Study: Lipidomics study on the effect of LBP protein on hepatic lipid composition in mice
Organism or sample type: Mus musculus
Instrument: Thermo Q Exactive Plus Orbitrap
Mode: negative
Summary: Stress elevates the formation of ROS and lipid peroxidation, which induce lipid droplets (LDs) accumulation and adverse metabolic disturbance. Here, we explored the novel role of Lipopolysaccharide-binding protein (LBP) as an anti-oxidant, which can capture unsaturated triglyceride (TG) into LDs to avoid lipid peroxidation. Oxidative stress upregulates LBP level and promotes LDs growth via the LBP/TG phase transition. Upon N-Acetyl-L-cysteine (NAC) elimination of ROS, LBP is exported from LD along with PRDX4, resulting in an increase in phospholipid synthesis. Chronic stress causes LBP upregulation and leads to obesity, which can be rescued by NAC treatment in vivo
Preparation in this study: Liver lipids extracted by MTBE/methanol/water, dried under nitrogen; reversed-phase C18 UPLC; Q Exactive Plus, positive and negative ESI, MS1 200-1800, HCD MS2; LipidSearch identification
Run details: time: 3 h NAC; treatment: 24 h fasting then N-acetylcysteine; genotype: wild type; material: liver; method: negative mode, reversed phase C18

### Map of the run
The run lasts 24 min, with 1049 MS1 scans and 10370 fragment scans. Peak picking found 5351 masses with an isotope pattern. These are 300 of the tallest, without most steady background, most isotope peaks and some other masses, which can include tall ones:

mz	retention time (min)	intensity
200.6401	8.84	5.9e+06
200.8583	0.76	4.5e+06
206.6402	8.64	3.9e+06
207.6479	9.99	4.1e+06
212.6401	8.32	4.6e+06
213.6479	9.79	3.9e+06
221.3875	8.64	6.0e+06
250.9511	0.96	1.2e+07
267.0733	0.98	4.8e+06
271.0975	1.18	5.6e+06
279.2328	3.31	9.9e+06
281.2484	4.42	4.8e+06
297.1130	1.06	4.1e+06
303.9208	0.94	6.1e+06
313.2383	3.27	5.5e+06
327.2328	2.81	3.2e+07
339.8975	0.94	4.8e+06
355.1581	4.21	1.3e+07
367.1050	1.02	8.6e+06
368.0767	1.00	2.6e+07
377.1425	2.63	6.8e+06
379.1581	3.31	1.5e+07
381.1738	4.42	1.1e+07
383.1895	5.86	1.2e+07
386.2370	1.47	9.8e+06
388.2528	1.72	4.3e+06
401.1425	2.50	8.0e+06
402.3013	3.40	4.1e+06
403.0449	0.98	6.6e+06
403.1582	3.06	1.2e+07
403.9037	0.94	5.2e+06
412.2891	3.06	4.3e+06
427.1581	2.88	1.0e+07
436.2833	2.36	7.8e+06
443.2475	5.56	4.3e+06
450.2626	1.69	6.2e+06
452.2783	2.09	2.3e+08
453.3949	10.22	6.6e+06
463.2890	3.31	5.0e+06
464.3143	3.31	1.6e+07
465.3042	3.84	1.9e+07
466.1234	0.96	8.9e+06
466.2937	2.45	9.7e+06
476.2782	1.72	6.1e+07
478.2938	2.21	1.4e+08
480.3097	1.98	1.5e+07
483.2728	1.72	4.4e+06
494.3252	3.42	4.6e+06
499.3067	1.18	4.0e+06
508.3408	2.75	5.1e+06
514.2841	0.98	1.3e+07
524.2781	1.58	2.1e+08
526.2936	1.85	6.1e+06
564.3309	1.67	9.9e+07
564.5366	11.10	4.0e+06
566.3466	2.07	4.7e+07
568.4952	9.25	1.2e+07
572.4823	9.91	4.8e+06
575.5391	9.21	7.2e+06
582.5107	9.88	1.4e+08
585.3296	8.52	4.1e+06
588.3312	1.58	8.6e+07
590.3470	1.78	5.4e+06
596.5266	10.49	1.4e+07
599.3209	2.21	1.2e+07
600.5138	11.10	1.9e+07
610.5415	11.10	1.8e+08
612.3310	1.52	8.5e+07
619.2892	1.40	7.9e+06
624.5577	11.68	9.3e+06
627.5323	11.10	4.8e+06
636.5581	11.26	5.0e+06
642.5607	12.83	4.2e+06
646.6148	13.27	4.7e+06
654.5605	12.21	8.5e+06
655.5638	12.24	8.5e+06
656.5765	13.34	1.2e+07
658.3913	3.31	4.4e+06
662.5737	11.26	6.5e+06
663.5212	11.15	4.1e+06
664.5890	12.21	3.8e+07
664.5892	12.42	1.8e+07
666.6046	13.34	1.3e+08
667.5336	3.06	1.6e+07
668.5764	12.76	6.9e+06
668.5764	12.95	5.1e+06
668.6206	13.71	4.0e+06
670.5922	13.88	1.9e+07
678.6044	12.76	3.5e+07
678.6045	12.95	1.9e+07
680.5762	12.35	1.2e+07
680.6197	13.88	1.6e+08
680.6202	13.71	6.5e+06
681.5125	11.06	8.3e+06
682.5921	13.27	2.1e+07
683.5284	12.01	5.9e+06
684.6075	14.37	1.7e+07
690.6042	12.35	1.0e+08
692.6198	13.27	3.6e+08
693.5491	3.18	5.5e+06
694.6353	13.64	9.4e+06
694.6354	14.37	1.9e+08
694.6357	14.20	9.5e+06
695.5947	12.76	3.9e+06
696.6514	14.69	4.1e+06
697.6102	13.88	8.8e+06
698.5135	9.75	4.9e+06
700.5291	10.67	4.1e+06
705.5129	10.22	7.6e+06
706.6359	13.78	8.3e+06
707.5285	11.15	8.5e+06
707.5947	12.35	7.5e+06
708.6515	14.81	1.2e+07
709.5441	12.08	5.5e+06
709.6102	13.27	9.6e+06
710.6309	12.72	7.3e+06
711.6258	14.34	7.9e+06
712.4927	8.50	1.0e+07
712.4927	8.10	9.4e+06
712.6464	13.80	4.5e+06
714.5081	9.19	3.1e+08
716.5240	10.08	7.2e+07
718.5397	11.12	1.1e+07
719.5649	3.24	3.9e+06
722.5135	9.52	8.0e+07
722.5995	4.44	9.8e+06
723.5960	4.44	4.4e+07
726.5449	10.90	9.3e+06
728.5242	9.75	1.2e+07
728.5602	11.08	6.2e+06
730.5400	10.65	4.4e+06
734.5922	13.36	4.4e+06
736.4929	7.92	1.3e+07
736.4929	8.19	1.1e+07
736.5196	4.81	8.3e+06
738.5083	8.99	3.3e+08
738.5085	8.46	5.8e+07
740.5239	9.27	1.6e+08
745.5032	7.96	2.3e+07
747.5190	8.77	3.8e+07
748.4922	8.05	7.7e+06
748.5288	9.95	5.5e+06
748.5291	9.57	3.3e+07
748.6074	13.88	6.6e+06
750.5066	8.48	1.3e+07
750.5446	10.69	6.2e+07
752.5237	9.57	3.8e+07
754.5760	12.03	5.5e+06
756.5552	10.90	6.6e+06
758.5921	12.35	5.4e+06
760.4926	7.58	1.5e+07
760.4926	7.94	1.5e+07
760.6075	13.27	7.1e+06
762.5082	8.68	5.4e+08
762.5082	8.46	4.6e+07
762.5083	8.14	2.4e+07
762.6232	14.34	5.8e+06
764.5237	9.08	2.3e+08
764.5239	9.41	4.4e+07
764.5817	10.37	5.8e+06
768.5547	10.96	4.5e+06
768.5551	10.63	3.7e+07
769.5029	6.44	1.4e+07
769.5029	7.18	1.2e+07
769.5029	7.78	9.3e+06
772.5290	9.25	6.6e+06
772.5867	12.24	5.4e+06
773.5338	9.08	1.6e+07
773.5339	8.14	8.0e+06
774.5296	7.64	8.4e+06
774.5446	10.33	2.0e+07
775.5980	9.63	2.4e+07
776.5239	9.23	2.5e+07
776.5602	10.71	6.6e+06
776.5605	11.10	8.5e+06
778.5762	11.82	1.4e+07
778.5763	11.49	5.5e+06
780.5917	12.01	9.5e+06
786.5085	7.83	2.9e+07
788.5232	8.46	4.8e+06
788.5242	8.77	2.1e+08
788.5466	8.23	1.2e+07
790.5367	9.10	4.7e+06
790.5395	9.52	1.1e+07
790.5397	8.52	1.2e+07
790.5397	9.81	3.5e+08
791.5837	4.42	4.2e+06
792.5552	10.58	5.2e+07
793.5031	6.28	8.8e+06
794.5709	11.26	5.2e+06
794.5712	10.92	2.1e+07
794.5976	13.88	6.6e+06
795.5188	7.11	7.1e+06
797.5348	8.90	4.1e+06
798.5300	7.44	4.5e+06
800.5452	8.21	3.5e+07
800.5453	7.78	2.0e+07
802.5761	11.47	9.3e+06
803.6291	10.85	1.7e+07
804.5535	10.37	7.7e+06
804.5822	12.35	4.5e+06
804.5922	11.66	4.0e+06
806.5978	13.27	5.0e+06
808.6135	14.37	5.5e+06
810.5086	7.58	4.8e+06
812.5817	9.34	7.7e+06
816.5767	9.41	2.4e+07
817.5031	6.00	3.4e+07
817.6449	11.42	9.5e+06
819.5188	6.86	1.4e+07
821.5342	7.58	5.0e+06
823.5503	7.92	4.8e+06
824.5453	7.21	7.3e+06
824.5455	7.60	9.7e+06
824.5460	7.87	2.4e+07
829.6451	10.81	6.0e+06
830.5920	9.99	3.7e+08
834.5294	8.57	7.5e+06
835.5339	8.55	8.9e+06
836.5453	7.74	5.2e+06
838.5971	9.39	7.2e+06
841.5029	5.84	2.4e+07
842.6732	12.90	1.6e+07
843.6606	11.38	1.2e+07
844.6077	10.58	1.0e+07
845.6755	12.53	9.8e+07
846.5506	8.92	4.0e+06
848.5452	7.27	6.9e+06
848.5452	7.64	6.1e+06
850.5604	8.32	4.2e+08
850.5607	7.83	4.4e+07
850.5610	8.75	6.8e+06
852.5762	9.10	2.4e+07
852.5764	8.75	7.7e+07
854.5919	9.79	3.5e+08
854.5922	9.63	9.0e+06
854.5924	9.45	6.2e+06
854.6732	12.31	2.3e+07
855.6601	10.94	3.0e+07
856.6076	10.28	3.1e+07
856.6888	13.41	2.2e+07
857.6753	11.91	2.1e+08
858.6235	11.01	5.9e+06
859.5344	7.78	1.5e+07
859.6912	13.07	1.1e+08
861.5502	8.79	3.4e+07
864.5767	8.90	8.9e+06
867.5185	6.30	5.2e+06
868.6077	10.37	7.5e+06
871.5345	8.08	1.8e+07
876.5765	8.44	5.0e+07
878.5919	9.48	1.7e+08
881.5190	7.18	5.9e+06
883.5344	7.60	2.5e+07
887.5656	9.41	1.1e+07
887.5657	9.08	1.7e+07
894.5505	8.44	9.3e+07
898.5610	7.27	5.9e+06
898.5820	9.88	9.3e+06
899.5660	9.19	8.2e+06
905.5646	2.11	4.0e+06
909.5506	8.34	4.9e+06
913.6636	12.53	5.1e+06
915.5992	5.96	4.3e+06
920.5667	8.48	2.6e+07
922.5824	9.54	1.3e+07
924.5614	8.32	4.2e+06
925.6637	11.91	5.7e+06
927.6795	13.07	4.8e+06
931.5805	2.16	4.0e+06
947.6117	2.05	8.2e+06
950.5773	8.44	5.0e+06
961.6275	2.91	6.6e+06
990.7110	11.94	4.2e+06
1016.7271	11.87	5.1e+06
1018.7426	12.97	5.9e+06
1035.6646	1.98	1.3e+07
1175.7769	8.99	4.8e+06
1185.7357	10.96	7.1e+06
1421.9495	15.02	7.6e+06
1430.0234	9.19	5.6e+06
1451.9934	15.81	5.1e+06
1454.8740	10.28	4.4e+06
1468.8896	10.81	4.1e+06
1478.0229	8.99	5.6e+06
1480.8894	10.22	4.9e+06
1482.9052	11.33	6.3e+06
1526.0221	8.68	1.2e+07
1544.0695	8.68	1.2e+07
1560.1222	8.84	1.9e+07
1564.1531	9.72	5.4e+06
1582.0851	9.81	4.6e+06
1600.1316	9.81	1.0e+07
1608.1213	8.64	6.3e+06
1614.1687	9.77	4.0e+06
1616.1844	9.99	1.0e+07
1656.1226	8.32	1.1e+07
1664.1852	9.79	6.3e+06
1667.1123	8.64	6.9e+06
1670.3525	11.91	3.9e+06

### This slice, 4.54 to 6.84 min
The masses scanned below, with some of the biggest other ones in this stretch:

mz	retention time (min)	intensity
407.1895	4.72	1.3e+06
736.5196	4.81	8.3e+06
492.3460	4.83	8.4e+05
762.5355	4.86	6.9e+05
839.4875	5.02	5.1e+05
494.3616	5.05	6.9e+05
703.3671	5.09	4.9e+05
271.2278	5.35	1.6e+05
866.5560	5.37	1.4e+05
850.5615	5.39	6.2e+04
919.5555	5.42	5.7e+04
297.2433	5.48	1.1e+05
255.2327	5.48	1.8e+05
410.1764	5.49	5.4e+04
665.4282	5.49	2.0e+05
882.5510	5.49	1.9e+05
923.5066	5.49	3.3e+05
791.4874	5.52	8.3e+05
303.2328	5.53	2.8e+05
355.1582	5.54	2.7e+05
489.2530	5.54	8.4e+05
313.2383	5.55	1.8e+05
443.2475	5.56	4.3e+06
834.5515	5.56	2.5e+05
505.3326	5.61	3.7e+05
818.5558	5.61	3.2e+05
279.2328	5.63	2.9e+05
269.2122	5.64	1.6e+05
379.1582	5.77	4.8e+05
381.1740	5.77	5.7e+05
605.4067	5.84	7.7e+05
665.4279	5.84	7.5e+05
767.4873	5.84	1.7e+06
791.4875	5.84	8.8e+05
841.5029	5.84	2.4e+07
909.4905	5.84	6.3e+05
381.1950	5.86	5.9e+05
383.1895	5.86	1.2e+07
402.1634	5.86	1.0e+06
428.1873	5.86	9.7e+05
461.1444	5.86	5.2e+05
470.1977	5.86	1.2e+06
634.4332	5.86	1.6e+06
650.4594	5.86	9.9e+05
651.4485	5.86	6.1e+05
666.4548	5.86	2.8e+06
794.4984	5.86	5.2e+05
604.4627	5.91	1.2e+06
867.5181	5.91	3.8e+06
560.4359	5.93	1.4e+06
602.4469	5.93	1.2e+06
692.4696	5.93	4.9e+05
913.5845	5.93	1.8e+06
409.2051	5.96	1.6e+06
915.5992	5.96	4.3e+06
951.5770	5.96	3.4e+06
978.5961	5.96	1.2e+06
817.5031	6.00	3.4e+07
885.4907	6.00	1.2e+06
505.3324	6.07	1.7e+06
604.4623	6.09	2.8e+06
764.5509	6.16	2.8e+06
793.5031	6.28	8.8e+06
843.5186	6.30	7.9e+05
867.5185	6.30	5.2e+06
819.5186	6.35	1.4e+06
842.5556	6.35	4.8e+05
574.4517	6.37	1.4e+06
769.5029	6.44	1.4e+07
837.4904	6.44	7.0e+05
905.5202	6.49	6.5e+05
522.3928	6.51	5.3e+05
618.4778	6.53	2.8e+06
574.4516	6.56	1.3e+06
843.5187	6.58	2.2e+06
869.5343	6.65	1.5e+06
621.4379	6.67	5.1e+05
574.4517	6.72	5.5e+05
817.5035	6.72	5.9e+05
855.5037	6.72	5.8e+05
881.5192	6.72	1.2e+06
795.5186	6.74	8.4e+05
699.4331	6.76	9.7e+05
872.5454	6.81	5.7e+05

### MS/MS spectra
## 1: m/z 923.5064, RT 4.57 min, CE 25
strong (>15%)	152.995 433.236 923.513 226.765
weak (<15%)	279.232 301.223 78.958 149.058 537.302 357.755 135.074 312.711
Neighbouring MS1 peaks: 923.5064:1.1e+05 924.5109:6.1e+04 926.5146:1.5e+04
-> DLCL 36:4, CCCCCC=CC=CCCCCCCCCC(=O)OCC(O)COP(=O)(O)OCC(O)COP(=O)(O)OCC(O)COC(=O)CCCCCCCCC=CC=CCCCCC or a close isomer (C45H82O15P2, [M-H]-). Likely class: Glycerophospholipids.
Peaks:
- 78.958 O3P-
- 152.995 C3H6O5P-
- 279.232 C18H31O2-
- 433.236 C21H38O7P-
- 923.513 C45H81O15P2- (precursor)
Ranked candidates for C45H82O15P2 [M-H]-:
- DLCL 36:4, CCCCCC=CC=CCCCCCCCCC(=O)OCC(O)COP(=O)(O)OCC(O)COP(=O)(O)OCC(O)COC(=O)CCCCCCCCC=CC=CCCCCC: 0.40
- none of these: 0.60

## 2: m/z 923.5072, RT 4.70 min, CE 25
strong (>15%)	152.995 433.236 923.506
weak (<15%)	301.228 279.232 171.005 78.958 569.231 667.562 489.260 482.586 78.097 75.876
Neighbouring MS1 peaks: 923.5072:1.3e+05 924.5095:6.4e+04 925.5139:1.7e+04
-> C45H82O15P2, [M-H]-: *OCC(O)COP(=O)(O)OCC(O)COP(=O)(O)OCC(O)CO* with * = 2 chains, 36:4 in total or an isomer (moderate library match).
Peaks:
- 152.995 C3H6O5P-
- 279.232 C18H31O2-
- 433.236 C21H38O7P-
- 923.506 C45H81O15P2- (precursor)

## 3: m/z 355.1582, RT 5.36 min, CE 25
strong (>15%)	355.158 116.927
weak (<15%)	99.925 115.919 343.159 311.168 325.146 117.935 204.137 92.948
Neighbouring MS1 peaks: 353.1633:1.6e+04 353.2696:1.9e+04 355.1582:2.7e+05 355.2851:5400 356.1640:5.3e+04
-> Probably not a sample metabolite as such: iron adduct ion, FeC17H31O4-.

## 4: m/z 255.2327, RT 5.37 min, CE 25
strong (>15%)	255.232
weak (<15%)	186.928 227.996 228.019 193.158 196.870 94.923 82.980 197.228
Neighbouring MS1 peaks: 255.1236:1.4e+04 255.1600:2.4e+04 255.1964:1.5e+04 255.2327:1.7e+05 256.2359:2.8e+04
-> Reads as inorganic or metal-containing ion. A better scan would help confirm this.

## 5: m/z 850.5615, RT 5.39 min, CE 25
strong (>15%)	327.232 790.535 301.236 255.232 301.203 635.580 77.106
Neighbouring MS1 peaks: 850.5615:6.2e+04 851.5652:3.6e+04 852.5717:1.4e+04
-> Fragments are those of a phosphatidylcholine. Mass fits PC 16:0_22:6, C46H80NO8P, as [M+HCOO]-.
Peaks:
- 255.232 C16H31O2-
- 327.232 C22H31O2-

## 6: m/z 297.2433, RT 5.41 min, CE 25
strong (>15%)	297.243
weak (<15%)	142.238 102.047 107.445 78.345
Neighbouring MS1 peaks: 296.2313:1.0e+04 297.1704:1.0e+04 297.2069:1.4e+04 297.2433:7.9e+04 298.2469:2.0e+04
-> Ion formula probably C18H33O3-. A better scan would help confirm this.

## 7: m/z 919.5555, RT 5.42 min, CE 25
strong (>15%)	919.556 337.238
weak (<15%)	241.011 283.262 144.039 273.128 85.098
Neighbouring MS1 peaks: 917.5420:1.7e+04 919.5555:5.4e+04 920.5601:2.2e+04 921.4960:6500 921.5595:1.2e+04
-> Ion formula probably C47H84O15P-.
Peaks:
- 241.011 C6H10O8P-
- 273.128 C20H17O-
- 337.238 C20H33O4-
- 919.556 C47H84O15P- (precursor)

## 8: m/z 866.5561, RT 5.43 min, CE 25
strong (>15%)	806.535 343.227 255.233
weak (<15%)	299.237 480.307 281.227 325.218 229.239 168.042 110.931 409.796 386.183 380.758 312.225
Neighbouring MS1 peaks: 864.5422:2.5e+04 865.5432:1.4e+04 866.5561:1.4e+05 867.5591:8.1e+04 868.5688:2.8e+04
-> [M+HCOO]- of PC 38:6;O, C46H80NO9P.
Peaks:
- 255.233 C16H31O2-
- 281.227 C21H29-
- 325.218 C22H29O2-
- 343.227 C22H31O3-
- 386.183 C18H28NO8-
- 480.307 C27H44O7-•
- 806.535 C45H77NO9P-

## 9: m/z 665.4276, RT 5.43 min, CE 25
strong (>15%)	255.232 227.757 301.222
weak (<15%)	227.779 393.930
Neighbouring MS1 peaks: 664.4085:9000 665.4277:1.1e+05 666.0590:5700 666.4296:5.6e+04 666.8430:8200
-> Ion formula probably C37H61O10-.
Peaks:
- 255.232 C16H31O2-

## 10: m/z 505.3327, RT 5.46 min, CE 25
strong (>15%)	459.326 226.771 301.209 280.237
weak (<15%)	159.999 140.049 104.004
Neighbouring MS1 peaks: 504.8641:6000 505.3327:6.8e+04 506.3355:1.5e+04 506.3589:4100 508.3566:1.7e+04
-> Ion formula probably C33H45O4-. A better scan would help confirm this.
Peaks:
- 140.049 C7H8O3-•
- 459.326 C32H43O2-

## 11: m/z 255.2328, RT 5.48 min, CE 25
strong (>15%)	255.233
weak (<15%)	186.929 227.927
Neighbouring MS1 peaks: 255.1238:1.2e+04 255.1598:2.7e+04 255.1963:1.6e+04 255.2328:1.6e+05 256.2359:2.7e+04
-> Reads as inorganic or metal-containing ion. A better scan would help confirm this.

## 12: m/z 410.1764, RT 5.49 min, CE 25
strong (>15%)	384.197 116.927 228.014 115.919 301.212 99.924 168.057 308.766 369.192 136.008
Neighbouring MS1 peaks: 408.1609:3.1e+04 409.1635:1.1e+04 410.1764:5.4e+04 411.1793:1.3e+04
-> Probably not a sample metabolite as such: iron adduct ion, FeC17H37NO4Cl-. A better scan would help confirm this.

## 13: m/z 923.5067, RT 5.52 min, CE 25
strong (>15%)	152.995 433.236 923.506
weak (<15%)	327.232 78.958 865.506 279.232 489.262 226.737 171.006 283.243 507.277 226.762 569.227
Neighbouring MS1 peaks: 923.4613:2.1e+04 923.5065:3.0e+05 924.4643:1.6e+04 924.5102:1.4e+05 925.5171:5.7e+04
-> Tentative: *OCC(O)COP(=O)(O)OCC(O)COP(=O)(O)OCC(O)CO* with * = 2 chains, 36:4 in total (C45H82O15P2, [M-H]-).
Peaks:
- 152.995 C3H6O5P-
- 171.006 C3H8O6P-
- 279.232 C18H31O2-
- 433.236 C21H38O7P-
- 489.262 C24H42O8P-
- 923.506 C45H81O15P2- (precursor)

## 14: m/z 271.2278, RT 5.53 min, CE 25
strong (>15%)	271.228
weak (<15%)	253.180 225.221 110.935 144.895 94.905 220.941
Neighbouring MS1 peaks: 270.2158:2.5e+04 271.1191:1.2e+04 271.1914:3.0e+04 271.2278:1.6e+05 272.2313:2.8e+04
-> Ion formula probably C16H31O3-.

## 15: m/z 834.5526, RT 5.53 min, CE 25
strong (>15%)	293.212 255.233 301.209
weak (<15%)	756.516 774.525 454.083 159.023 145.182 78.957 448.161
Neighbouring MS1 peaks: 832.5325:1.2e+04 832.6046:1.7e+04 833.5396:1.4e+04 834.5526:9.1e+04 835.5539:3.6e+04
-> Likely the lipid PC 34:2;O2 (C42H80NO10P, [M+HCOO]-).
Peaks:
- 255.233 C16H31O2-
- 293.212 C18H29O3-

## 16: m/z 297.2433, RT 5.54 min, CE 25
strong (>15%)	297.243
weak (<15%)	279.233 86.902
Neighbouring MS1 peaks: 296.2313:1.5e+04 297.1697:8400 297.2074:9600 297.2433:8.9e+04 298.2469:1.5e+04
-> Ion formula probably C18H33O3-. A better scan would help confirm this.
Peaks:
- 279.233 C18H31O2-
- 297.243 C18H33O3- (precursor)

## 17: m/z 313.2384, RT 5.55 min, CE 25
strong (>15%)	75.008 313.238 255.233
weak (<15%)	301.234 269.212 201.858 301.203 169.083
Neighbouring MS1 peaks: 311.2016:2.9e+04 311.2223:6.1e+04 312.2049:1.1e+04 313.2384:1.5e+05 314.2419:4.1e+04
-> Ion C18H33O4-, likely [M-H]- of C18H34O4; structure open.

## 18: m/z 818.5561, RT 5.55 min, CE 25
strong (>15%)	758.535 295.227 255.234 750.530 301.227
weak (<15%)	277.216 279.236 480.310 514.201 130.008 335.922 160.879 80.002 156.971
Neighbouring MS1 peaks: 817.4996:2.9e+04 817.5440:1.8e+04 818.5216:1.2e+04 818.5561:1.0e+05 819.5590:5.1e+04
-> Tentatively the lipid PC 34:2;O (C42H80NO9P, [M+HCOO]-).
Peaks:
- 277.216 C18H29O2-
- 295.227 C18H31O3-
- 480.310 C23H47NO7P-
- 750.530 C39H77NO10P-
- 758.535 C41H77NO9P-

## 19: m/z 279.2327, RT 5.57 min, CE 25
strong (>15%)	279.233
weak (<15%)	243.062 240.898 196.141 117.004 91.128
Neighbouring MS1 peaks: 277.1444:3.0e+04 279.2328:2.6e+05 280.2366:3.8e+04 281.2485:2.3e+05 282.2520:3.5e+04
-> Composition C18H31O2-; not identified further. May be an in-source fragment.

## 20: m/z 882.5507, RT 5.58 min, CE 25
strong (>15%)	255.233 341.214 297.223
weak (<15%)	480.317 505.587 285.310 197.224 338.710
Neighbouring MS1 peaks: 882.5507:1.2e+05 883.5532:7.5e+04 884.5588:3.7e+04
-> Likely the lipid PC 38:6;O2 (C46H80NO10P, [M+HCOO]-).
Peaks:
- 255.233 C16H31O2-
- 297.223 C21H29O-
- 341.214 C25H27N-•
- 480.317 C23H46NO9-

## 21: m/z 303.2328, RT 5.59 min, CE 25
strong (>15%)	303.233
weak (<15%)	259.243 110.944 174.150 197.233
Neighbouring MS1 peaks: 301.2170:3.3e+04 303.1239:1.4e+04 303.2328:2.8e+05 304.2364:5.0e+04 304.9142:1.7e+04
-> Ion formula probably C20H31O2-. May be an in-source fragment.
Peaks:
- 259.243 C19H31-
- 303.233 C20H31O2- (precursor)

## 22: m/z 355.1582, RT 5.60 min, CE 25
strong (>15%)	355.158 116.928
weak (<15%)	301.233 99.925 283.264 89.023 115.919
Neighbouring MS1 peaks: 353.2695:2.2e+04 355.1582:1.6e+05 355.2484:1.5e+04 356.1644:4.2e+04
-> Probably not a sample metabolite as such: iron adduct ion, FeC17H31O4-.

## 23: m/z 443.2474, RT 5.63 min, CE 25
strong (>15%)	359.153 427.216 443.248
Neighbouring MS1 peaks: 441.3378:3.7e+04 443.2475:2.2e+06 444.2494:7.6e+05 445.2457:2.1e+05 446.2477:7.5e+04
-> Ion formula probably C23H39O6S-. This ion alone may not settle the call.
Peaks:
- 359.153 C17H27O6S-
- 427.216 C22H35O6S-
- 443.248 C23H39O6S- (precursor)

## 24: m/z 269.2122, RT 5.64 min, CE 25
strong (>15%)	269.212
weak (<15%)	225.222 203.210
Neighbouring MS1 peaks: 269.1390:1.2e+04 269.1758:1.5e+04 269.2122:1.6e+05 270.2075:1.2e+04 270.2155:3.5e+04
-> Ion formula probably C16H29O3-. A better scan would help confirm this.
Peaks:
- 225.222 C15H29O-
- 269.212 C16H29O3- (precursor)

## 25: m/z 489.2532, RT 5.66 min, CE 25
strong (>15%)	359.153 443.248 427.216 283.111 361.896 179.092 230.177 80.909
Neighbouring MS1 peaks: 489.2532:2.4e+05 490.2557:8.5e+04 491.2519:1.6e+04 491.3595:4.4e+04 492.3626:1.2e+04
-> Ion formula probably C24H41O8S-. A better scan would help confirm this.
Peaks:
- 179.092 C7H15O5-
- 359.153 C17H27O6S-
- 427.216 C22H35O6S-
- 443.248 C23H39O6S-

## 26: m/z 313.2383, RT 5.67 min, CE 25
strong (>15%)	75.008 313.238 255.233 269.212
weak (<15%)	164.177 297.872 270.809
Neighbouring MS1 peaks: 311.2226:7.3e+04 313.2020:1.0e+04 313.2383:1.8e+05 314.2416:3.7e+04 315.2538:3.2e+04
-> Ion C18H33O4-, likely [M-H]- of C18H34O4; structure open.

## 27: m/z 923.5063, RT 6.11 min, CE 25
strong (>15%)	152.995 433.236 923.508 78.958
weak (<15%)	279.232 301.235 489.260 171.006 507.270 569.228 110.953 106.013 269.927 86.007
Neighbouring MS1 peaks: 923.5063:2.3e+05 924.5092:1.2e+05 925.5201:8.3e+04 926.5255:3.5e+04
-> *OCC(O)COP(=O)(O)OCC(O)COP(=O)(O)OCC(O)CO* with * = 2 chains, 36:4 in total, C45H82O15P2, [M-H]- (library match). Sum composition; the individual chains are not resolved.
Peaks:
- 78.958 O3P-
- 152.995 C3H6O5P-
- 171.006 C3H8O6P-
- 433.236 C21H38O7P-
- 507.270 C38H35O-
- 923.508 C45H81O15P2- (precursor)

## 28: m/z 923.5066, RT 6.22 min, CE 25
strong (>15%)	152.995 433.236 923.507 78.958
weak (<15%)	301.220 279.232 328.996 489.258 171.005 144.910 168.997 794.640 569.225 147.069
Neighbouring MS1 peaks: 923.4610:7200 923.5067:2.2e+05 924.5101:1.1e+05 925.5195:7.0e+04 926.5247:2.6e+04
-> Tentative: *OCC(O)COP(=O)(O)OCC(O)COP(=O)(O)OCC(O)CO* with * = 2 chains, 36:4 in total (C45H82O15P2, [M-H]-).
Peaks:
- 152.995 C3H6O5P-
- 279.232 C18H31O2-
- 433.236 C21H38O7P-
- 489.258 C38H33-
- 923.507 C45H81O15P2- (precursor)

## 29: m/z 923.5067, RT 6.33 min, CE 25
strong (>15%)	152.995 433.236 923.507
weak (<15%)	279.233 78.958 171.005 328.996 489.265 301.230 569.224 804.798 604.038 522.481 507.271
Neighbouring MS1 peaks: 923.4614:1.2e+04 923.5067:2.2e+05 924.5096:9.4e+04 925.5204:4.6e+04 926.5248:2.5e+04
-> C45H82O15P2, seen as [M-H]-: *OCC(O)COP(=O)(O)OCC(O)COP(=O)(O)OCC(O)CO* with * = 2 chains, 36:4 in total.
Peaks:
- 152.995 C3H6O5P-
- 171.005 C3H8O6P-
- 279.233 C18H31O2-
- 433.236 C21H38O7P-
- 489.265 C31H37O5-
- 923.507 C45H81O15P2- (precursor)

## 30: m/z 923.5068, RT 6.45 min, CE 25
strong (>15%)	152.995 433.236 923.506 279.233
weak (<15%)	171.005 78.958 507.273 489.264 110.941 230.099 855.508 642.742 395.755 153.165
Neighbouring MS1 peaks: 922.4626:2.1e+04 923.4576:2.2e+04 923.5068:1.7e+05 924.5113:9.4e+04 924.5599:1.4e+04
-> [M-H]- of *OCC(O)COP(=O)(O)OCC(O)COP(=O)(O)OCC(O)CO* with * = 2 chains, 36:4 in total, C45H82O15P2; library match, given at the level the spectrum supports.
Peaks:
- 152.995 C3H6O5P-
- 279.233 C18H31O2-
- 433.236 C21H38O7P-
- 489.264 C31H37O5-
- 507.273 C24H44O9P-
- 923.506 C45H81O15P2- (precursor)

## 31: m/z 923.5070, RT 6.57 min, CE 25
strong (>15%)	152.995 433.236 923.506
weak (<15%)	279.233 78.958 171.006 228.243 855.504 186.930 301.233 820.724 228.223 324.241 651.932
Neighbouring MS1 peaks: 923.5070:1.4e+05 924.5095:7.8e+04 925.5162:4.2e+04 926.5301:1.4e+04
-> DLCL 36:4, CCCCCC=CC=CCCCCCCCCC(=O)OCC(O)COP(=O)(O)OCC(O)COP(=O)(O)OCC(O)COC(=O)CCCCCCCCC=CC=CCCCCC or a close isomer (C45H82O15P2, [M-H]-). Likely class: Glycerophospholipids.
Peaks:
- 152.995 C3H6O5P-
- 171.006 C3H8O6P-
- 279.233 C18H31O2-
- 433.236 C21H38O7P-
- 923.506 C45H81O15P2- (precursor)
Ranked candidates for C45H82O15P2 [M-H]-:
- DLCL 36:4, CCCCCC=CC=CCCCCCCCCC(=O)OCC(O)COP(=O)(O)OCC(O)COP(=O)(O)OCC(O)COC(=O)CCCCCCCCC=CC=CCCCCC: 0.41
- none of these: 0.59

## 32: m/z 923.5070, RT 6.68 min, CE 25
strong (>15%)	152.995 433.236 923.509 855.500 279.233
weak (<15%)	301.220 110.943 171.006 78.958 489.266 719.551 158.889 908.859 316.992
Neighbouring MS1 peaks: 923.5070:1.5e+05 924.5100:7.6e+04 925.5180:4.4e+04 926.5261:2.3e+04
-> Level 3: C45H82O15P2 | [M-H]- | *OCC(O)COP(=O)(O)OCC(O)COP(=O)(O)OCC(O)CO* with * = 2 chains, 36:4 in total or isomer. Sum composition; the individual chains are not resolved.
Peaks:
- 152.995 C3H6O5P-
- 171.006 C3H8O6P-
- 279.233 C18H31O2-
- 433.236 C21H38O7P-
- 489.266 C31H37O5-
- 923.509 C45H81O15P2- (precursor)

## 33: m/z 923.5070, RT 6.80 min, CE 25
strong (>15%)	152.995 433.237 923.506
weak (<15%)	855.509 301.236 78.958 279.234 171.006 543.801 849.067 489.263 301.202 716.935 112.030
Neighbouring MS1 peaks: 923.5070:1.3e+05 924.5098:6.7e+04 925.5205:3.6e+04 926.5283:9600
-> C45H82O15P2, [M-H]-: *OCC(O)COP(=O)(O)OCC(O)COP(=O)(O)OCC(O)CO* with * = 2 chains, 36:4 in total or an isomer (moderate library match). Only the total of carbons and double bonds is known.
Peaks:
- 152.995 C3H6O5P-
- 171.006 C3H8O6P-
- 433.237 C21H38O7P-
- 923.506 C45H81O15P2- (precursor)

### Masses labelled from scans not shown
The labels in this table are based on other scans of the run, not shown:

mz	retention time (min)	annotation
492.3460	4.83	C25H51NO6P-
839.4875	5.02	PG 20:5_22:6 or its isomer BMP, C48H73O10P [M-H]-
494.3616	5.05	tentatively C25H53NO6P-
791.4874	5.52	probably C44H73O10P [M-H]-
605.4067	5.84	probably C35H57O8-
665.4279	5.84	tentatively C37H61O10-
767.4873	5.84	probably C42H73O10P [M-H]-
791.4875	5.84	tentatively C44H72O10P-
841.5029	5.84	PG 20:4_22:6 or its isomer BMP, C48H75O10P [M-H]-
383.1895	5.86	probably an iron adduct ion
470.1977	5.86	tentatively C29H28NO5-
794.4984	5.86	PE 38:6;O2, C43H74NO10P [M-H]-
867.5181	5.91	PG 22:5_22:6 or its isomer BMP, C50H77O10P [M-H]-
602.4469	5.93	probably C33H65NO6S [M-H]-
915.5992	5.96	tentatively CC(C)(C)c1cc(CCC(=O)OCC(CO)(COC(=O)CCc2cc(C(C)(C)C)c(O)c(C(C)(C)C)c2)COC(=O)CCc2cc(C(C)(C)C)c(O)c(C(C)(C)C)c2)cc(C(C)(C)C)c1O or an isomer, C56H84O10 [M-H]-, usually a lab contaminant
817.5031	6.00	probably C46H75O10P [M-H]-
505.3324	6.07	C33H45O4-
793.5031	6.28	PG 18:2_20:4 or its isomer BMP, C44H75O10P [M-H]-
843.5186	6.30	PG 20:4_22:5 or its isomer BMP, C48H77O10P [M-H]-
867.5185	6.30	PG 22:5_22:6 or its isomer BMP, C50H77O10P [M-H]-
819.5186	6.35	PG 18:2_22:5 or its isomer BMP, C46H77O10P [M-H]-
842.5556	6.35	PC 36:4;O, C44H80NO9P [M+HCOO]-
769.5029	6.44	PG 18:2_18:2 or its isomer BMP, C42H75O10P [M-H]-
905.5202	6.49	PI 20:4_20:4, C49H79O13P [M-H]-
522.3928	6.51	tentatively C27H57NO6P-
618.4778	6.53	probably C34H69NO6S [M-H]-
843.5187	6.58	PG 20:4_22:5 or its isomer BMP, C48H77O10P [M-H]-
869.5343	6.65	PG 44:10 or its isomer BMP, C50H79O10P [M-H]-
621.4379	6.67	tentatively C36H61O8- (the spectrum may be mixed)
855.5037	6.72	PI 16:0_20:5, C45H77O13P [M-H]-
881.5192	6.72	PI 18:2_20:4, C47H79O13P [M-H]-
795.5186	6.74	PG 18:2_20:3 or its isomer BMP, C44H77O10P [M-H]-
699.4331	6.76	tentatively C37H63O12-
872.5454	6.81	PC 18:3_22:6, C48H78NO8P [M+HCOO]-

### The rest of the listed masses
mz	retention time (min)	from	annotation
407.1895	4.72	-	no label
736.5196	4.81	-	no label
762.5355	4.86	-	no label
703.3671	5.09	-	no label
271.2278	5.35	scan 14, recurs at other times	tentatively C16H31O3- (perhaps background, or a peak's tail)
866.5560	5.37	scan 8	PC 38:6;O, C46H80NO9P [M+HCOO]-
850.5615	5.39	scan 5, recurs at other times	PC 16:0_22:6, C46H80NO8P [M+HCOO]- (perhaps background, or a peak's tail)
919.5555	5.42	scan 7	tentatively C47H84O15P-
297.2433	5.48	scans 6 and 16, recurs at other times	tentatively C18H33O3- (perhaps background, or a peak's tail)
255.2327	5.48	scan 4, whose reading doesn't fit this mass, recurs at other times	no label (perhaps background, or a peak's tail)
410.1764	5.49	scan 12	probably an iron adduct ion
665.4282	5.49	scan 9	tentatively C37H61O10-
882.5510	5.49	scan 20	likely PC 38:6;O2, C46H80NO10P [M+HCOO]-
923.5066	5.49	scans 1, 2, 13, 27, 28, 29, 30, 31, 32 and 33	DLCL 36:4 or an isomer, C45H82O15P2 [M-H]-
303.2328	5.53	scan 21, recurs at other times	tentatively C20H31O2- (perhaps background, or a peak's tail)
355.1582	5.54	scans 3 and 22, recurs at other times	probably an iron adduct ion (perhaps background, or a peak's tail)
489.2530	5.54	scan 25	tentatively C24H41O8S-
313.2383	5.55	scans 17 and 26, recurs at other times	probably C18H34O4 [M-H]- (perhaps background, or a peak's tail)
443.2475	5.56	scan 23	tentatively C23H39O6S-
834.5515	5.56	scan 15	likely PC 34:2;O2, C42H80NO10P [M+HCOO]-
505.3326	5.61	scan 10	tentatively C33H45O4-
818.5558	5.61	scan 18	tentatively PC 34:2;O, C42H80NO9P [M+HCOO]-
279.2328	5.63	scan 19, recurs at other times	probably C18H31O2- (perhaps background, or a peak's tail)
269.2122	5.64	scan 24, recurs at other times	tentatively C16H29O3- (perhaps background, or a peak's tail)
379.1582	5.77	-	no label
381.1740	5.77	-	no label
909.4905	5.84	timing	probably [M-H+HCOONa]- of the molecule that gives 841.5029 (PG 20:4_22:6 or its isomer BMP)
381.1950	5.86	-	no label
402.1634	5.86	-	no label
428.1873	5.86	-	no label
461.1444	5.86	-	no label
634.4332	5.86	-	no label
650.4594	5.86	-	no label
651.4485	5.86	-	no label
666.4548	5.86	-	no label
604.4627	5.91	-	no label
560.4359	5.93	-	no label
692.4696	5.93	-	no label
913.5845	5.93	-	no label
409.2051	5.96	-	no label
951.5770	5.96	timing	probably [M+Cl]- of the molecule that gives 915.5992 (C56H84O10), usually a lab contaminant
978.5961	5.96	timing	probably [M+NO3]- of the molecule that gives 915.5992 (C56H84O10), usually a lab contaminant
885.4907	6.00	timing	probably [M-H+HCOONa]- of the molecule that gives 817.5031 (C46H75O10P)
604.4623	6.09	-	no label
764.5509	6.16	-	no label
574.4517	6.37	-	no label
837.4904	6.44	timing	probably [M-H+HCOONa]- of the molecule that gives 769.5029 (PG 18:2_18:2 or its isomer BMP)
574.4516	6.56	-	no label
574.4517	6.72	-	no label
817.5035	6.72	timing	probably [M+Na-2H]- of the molecule that gives 795.5186 (PG 18:2_20:3 or its isomer BMP)

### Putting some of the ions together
- At 5.84 min, 2 masses probably come from one molecule, PG 20:4_22:6 or its isomer BMP (C48H75O10P): 841.5029 [M-H]- and 909.4905 [M-H+HCOONa]-.
- At 5.96 min, 3 masses probably come from one molecule, tentatively CC(C)(C)c1cc(CCC(=O)OCC(CO)(COC(=O)CCc2cc(C(C)(C)C)c(O)c(C(C)(C)C)c2)COC(=O)CCc2cc(C(C)(C)C)c(O)c(C(C)(C)C)c2)cc(C(C)(C)C)c1O or an isomer (C56H84O10), usually a lab contaminant: 915.5992 [M-H]-, 951.5770 [M+Cl]- and 978.5961 [M+NO3]-.
- At 6.00 min, 2 masses probably come from one molecule, C46H75O10P: 817.5031 [M-H]- and 885.4907 [M-H+HCOONa]-.
- At 6.44 min, 2 masses probably come from one molecule, PG 18:2_18:2 or its isomer BMP (C42H75O10P): 769.5029 [M-H]- and 837.4904 [M-H+HCOONa]-.
- At 6.74 min, 2 masses probably come from one molecule, PG 18:2_20:3 or its isomer BMP (C44H77O10P): 795.5186 [M-H]- and 817.5035 [M+Na-2H]-.